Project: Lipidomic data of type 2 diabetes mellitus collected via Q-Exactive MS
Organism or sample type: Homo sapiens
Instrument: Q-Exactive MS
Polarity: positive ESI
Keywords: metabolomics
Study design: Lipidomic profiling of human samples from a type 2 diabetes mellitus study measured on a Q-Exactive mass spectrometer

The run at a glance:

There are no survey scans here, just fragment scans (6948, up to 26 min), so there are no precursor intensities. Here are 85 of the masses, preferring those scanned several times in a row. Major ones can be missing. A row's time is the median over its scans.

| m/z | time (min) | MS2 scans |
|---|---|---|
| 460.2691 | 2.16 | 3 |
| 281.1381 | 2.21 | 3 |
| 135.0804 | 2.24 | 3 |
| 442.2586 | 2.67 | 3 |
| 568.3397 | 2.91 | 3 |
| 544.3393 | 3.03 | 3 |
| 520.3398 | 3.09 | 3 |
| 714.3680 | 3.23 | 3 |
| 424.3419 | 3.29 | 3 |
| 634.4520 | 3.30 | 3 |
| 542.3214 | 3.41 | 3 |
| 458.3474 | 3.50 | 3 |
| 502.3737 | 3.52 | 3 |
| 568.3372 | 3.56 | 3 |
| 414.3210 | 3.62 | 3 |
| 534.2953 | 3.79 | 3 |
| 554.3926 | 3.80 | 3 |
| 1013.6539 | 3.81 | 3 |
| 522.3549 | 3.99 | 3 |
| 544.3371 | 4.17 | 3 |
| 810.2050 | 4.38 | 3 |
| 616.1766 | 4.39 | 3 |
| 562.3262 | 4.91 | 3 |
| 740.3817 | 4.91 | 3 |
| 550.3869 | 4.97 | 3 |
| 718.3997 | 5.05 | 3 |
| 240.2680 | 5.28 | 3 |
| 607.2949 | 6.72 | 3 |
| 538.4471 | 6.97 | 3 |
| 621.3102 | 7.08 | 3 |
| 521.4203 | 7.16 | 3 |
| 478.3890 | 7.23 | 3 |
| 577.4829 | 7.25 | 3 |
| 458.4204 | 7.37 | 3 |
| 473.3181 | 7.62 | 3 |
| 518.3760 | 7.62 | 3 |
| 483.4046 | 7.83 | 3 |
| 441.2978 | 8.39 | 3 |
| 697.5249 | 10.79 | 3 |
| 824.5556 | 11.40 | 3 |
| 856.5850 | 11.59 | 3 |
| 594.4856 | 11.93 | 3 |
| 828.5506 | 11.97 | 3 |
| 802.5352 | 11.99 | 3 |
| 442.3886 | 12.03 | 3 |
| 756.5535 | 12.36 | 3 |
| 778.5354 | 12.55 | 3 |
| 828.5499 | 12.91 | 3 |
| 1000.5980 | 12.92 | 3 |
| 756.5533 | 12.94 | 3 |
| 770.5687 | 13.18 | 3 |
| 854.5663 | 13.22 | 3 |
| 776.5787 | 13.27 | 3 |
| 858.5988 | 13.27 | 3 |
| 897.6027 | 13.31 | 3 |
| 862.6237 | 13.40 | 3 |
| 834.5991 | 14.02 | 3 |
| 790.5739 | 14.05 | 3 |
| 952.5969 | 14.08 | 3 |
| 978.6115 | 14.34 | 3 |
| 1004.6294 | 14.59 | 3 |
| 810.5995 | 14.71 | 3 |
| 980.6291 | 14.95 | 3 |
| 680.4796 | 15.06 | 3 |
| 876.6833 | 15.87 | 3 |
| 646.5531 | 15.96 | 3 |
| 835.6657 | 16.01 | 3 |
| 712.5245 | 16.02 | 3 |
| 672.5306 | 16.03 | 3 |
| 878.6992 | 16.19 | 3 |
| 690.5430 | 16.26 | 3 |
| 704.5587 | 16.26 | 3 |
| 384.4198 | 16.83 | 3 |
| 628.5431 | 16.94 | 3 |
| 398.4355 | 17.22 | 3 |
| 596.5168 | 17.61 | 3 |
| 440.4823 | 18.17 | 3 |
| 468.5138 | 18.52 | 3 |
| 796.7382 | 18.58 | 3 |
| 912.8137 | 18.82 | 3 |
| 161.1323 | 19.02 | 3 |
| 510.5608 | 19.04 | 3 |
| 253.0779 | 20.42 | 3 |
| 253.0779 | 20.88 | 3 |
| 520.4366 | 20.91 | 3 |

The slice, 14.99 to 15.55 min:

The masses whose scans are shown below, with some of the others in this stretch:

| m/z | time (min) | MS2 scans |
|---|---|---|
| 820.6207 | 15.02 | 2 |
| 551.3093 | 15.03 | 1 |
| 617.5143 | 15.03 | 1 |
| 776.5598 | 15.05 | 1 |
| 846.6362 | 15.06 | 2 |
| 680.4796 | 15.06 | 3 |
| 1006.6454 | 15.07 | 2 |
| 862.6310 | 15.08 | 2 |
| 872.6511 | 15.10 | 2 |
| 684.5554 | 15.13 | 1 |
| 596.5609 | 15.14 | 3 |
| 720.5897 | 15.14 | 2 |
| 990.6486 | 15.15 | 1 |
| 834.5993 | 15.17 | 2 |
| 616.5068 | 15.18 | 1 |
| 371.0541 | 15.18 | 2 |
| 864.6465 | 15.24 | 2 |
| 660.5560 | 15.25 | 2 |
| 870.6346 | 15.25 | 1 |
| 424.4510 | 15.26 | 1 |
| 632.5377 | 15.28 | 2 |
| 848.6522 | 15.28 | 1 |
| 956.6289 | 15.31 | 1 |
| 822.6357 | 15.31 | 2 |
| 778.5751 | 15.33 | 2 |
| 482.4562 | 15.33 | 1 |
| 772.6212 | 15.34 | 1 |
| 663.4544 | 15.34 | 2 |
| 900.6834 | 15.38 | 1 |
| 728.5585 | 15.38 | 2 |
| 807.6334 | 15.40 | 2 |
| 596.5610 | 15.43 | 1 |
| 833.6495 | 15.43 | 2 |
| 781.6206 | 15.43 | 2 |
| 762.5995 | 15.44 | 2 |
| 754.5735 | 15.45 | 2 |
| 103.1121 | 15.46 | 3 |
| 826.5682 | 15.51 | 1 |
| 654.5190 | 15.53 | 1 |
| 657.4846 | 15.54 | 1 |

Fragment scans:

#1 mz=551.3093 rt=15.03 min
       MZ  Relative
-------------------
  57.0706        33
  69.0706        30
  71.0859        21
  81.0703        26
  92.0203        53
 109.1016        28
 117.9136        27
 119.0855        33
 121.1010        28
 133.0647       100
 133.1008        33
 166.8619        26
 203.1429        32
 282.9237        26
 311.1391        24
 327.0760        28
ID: Small ions: 133.0647 C9H9O+, 121.1010 C9H13+, 119.0855 C9H11+, 109.1016 C8H13+, 81.0703 C6H9+, 71.0859 C5H11+, 69.0706 C5H9+.

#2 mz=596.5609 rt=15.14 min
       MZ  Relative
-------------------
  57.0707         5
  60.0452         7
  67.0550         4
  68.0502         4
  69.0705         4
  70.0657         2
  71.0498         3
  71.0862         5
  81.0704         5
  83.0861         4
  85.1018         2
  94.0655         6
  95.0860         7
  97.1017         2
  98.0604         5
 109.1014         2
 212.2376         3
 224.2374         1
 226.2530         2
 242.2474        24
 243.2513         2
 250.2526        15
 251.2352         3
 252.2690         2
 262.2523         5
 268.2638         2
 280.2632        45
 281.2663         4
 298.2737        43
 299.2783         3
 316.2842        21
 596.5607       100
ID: Tentative composition C37H74NO4+.

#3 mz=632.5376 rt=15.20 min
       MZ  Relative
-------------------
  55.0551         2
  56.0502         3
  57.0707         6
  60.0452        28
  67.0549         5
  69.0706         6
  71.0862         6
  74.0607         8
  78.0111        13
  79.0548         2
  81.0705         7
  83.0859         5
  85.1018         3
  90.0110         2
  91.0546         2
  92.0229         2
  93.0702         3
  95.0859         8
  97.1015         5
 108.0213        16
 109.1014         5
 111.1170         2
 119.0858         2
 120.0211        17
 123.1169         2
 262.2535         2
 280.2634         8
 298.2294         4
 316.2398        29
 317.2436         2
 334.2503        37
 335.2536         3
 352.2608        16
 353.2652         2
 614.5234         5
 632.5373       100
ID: Small ions: 119.0858 C9H11+, 109.1014 C8H13+, 97.1015 C7H13+, 95.0859 C7H11+, 93.0702 C7H9+, 85.1018 C6H13+, 83.0859 C6H11+, 81.0705 C6H9+, 79.0548 C6H7+, 74.0607 C3H8NO+, 71.0862 C5H11+, 69.0706 C5H9+, 67.0549 C5H7+, 56.0502 C3H6N+.

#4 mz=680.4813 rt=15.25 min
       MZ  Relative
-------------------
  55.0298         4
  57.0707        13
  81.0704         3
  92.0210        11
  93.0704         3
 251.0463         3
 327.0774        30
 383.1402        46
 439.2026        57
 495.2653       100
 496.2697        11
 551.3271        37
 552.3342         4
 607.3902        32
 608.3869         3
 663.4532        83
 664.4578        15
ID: Ion formula C42H67NO4P+; adduct and structure open.

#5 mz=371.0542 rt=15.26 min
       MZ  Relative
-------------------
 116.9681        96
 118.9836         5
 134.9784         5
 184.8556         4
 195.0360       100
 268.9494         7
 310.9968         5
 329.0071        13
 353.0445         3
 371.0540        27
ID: Reads as metal adduct ion. Estimated probability 0.78.

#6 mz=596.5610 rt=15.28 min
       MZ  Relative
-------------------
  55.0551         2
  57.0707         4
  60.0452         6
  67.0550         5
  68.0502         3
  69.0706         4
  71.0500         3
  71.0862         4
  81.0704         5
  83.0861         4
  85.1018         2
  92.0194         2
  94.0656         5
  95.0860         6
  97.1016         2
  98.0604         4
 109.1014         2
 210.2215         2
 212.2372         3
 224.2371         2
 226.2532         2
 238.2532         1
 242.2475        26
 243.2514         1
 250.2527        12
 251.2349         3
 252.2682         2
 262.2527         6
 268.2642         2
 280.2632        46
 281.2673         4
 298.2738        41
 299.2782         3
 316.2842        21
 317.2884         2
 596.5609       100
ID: Tentative composition C37H74NO4+. Estimated probability 0.76.
Fragment ions: 55.0551 = C4H7+; 57.0707 = C4H9+; 60.0452 = C2H6NO+; 67.0550 = C5H7+; 68.0502 = C4H6N+; 69.0706 = C5H9+; 71.0500 = C4H7O+; 71.0862 = C5H11+; 81.0704 = C6H9+; 83.0861 = C6H11+; 85.1018 = C6H13+; 94.0656 = C6H8N+; 95.0860 = C7H11+; 97.1016 = C7H13+; 98.0604 = C5H8NO+; 109.1014 = C8H13+; 212.2372 = C14H30N+; 242.2475 = C15H32NO+; 250.2527 = C17H32N+; 262.2527 = C18H32N+; 268.2642 = C17H34NO+; 298.2738 = C18H36NO2+; 596.5609 = C37H74NO4+ (precursor)

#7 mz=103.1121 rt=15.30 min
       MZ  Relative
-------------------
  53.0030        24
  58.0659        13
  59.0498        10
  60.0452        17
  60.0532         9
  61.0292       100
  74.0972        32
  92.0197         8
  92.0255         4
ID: Small ions: 74.0972 C4H12N+, 59.0498 C3H7O+.

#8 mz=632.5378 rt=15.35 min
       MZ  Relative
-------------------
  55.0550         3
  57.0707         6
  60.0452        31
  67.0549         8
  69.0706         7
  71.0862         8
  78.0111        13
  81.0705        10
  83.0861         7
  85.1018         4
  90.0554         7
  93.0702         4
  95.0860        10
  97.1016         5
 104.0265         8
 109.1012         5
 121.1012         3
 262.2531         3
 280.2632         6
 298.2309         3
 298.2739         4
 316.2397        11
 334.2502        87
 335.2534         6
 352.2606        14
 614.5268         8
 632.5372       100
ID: Small ions: 109.1012 C8H13+, 97.1016 C7H13+, 95.0860 C7H11+, 90.0554 C3H8NO2+, 83.0861 C6H11+, 81.0705 C6H9+, 71.0862 C5H11+, 69.0706 C5H9+, 67.0549 C5H7+.

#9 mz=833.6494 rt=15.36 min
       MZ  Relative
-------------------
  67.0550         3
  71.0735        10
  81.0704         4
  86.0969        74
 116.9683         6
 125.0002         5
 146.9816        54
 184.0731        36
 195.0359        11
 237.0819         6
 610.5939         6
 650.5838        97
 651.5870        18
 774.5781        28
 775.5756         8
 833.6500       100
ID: Ion formula C47H91N2NaO6P+; adduct and structure open. Estimated probability 0.99. Class: Sphingolipids.
Fragment ions: 86.0969 = C5H12N+; 146.9816 = C2H5NaO4P+; 610.5939 = C42H76NO+; 774.5781 = C44H82NNaO6P+ loss of C3H9N; 775.5756 = C43H81N2NaO6P+ loss of C4H10; 833.6500 = C47H91N2NaO6P+ (precursor)

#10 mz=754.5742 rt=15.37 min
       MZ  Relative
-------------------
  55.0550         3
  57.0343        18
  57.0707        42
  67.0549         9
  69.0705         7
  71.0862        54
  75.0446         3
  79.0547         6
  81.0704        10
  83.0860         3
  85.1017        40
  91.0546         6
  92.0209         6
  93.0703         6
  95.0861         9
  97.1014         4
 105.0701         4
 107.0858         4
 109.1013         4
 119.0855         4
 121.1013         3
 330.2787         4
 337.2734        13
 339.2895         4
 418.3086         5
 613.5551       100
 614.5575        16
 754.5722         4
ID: Tentative composition C43H81NO7P+. Estimated probability 0.88. Class: Glycerophospholipids.
Fragment ions: 57.0343 = C3H5O+; 57.0707 = C4H9+; 67.0549 = C5H7+; 69.0705 = C5H9+; 71.0862 = C5H11+; 79.0547 = C6H7+; 81.0704 = C6H9+; 85.1017 = C6H13+; 91.0546 = C7H7+; 93.0703 = C7H9+; 95.0861 = C7H11+; 418.3086 = C22H45NO4P+; 613.5551 = C41H73O3+; 754.5722 = C43H81NO7P+ (precursor)

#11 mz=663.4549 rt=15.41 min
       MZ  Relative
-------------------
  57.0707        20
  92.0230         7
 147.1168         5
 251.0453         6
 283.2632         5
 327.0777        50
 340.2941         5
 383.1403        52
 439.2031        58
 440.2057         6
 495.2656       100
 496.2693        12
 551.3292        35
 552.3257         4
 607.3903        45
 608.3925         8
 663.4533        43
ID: [M+H]+ of C42H63O4P; probably Tris(2,4-di-tert-butylphenyl)phosphate, CC(C)(C)c1ccc(OP(=O)(Oc2ccc(C(C)(C)C)cc2C(C)(C)C)Oc2ccc(C(C)(C)C)cc2C(C)(C)C)c(C(C)(C)C)c1 or a near isomer. Estimated probability 0.78. Class: Organic phosphoric acids and derivatives.
Ranked candidates for C42H63O4P [M+H]+: Tris(2,4-di-tert-butylphenyl)phosphate, CC(C)(C)c1ccc(OP(=O)(Oc2ccc(C(C)(C)C)cc2C(C)(C)C)Oc2ccc(C(C)(C)C)cc2C(C)(C)C)c(C(C)(C)C)c1 0.30; tris(3,5-ditert-butylphenyl) phosphate, CC(C)(C)c1cc(OP(=O)(Oc2cc(C(C)(C)C)cc(C(C)(C)C)c2)Oc2cc(C(C)(C)C)cc(C(C)(C)C)c2)cc(C(C)(C)C)c1 0.05; tris[2-(2,4,4-trimethylpentan-2-yl)phenyl] phosphate, CC(C)(C)CC(C)(C)c1ccccc1OP(=O)(Oc1ccccc1C(C)(C)CC(C)(C)C)Oc1ccccc1C(C)(C)CC(C)(C)C 0.05; something else 0.60
Fragment ions: 57.0707 = C4H9+; 147.1168 = C11H15+; 439.2031 = C26H32O4P+; 495.2656 = C30H40O4P+; 551.3292 = C34H48O4P+; 663.4533 = C42H64O4P+ (precursor)

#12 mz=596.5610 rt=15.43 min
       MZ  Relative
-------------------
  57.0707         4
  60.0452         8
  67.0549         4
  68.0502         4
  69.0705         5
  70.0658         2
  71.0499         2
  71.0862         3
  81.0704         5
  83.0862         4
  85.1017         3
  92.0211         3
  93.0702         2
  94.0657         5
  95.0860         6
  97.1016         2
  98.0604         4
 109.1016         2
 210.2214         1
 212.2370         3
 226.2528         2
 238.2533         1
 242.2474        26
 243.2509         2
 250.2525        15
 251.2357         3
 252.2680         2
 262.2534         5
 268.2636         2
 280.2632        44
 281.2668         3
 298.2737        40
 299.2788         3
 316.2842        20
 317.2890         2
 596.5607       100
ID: Tentative composition C37H74NO4+.

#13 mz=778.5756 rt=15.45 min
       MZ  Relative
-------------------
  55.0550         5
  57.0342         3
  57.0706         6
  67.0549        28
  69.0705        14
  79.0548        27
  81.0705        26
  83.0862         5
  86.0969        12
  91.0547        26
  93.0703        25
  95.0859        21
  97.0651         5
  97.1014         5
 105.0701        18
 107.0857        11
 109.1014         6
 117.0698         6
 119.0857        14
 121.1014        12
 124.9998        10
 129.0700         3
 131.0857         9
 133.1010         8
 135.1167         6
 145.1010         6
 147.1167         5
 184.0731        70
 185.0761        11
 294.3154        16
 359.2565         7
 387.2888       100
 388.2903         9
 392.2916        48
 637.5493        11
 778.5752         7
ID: Ion formula C45H81NO7P+; adduct and structure open. Estimated probability 1.00. Class: Glycerophospholipids.
Fragment ions: 55.0550 = C4H7+; 57.0706 = C4H9+; 67.0549 = C5H7+; 69.0705 = C5H9+; 79.0548 = C6H7+; 81.0705 = C6H9+; 83.0862 = C6H11+; 86.0969 = C5H12N+; 91.0547 = C7H7+; 93.0703 = C7H9+; 95.0859 = C7H11+; 97.0651 = C6H9O+; 97.1014 = C7H13+; 105.0701 = C8H9+; 107.0857 = C8H11+; 109.1014 = C8H13+; 117.0698 = C9H9+; 119.0857 = C9H11+; 121.1014 = C9H13+; 124.9998 = C2H6O4P+; 131.0857 = C10H11+; 133.1010 = C10H13+; 135.1167 = C10H15+; 145.1010 = C11H13+; 147.1167 = C11H15+; 184.0731 = C5H15NO4P+; 294.3154 = C20H40N+; 778.5752 = C45H81NO7P+ (precursor)

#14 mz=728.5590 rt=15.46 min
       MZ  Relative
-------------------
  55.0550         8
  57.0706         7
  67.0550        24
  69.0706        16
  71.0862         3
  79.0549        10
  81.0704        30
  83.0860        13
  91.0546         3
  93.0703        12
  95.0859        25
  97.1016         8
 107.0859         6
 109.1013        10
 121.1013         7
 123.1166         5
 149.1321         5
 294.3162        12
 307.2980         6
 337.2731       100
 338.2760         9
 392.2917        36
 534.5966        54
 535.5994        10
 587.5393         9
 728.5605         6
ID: Ion formula C41H79NO7P+; adduct and structure open.

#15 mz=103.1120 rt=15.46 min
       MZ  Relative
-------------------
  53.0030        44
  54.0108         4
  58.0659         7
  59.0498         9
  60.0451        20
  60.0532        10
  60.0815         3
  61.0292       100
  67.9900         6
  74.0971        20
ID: Small ions: 74.0971 C4H12N+, 59.0498 C3H7O+.

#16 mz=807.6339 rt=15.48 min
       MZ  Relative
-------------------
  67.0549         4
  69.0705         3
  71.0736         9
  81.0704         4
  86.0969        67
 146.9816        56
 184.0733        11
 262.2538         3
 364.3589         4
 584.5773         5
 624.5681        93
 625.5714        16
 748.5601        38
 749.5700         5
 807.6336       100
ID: Ion formula C45H89N2NaO6P+; adduct and structure open.

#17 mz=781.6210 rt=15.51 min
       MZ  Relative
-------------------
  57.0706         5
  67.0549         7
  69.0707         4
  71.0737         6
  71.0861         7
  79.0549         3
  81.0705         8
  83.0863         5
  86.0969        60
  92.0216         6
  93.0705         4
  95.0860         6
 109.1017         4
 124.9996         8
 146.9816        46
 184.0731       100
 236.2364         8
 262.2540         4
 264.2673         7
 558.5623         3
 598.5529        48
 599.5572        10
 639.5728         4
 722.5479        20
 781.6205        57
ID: Tentative composition C43H87N2NaO6P+. Estimated probability 0.75.
Fragment ions: 57.0706 = C4H9+; 67.0549 = C5H7+; 69.0707 = C5H9+; 71.0861 = C5H11+; 81.0705 = C6H9+; 83.0863 = C6H11+; 86.0969 = C5H12N+; 95.0860 = C7H11+; 146.9816 = C2H5NaO4P+; 236.2364 = C14H31NNa+; 262.2540 = C18H32N+; 264.2673 = C16H35NNa+; 722.5479 = C40H78NNaO6P+ loss of C3H9N; 781.6205 = C43H87N2NaO6P+ (precursor)

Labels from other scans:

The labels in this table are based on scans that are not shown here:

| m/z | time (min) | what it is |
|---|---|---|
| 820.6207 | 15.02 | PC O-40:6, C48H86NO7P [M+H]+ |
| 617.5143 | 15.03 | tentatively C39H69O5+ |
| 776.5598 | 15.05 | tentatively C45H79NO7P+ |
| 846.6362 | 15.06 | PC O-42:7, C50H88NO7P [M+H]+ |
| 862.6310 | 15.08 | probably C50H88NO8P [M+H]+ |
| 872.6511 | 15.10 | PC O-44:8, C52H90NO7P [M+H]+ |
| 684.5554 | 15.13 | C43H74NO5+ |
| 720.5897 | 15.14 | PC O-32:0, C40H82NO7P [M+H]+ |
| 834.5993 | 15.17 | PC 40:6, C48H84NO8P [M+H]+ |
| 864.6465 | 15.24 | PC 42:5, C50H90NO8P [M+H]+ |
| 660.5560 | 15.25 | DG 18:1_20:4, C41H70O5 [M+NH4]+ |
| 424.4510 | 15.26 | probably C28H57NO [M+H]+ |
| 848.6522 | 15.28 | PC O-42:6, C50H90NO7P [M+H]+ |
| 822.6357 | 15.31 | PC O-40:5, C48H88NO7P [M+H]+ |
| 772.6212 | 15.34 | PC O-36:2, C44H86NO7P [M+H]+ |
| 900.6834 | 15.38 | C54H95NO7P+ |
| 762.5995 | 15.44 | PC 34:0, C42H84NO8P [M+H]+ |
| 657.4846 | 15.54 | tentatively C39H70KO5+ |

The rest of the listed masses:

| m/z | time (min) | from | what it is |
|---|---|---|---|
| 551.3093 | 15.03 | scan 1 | unlabelled |
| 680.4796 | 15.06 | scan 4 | probably C42H67NO4P+ |
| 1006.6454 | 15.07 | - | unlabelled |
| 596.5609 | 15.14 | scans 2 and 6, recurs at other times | tentatively C37H74NO4+ (perhaps background, or a peak's tail) |
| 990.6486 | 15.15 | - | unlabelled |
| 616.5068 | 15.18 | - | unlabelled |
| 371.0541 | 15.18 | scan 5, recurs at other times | probably a metal adduct ion (perhaps background, or a peak's tail) |
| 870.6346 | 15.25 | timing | probably [M+Na]+ of the molecule that gives 848.6522 (PC O-42:6) |
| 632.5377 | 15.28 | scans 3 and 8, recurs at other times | unlabelled (perhaps background, or a peak's tail) |
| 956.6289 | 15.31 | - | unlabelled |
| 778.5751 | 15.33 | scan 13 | C45H81NO7P+ |
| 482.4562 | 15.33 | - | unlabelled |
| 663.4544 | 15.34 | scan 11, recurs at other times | likely Tris(2,4-di-tert-butylphenyl)phosphate or an isomer, C42H63O4P [M+H]+, usually a lab contaminant (perhaps background, or a peak's tail) |
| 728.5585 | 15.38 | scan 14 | probably C41H79NO7P+ |
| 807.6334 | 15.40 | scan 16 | probably C45H89N2NaO6P+ |
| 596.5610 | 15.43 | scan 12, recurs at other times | tentatively C37H74NO4+ (perhaps background, or a peak's tail) |
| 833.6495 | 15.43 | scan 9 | C47H91N2NaO6P+ |
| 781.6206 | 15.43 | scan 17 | tentatively C43H87N2NaO6P+ |
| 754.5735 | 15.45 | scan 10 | tentatively C43H81NO7P+ |
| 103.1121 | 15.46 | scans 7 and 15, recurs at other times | unlabelled (perhaps background, or a peak's tail) |
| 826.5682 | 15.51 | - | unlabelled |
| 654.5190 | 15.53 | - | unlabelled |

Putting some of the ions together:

- At 15.28 min, 2 masses probably come from one molecule, PC O-42:6 (C50H90NO7P): 848.6522 [M+H]+ and 870.6346 [M+Na]+.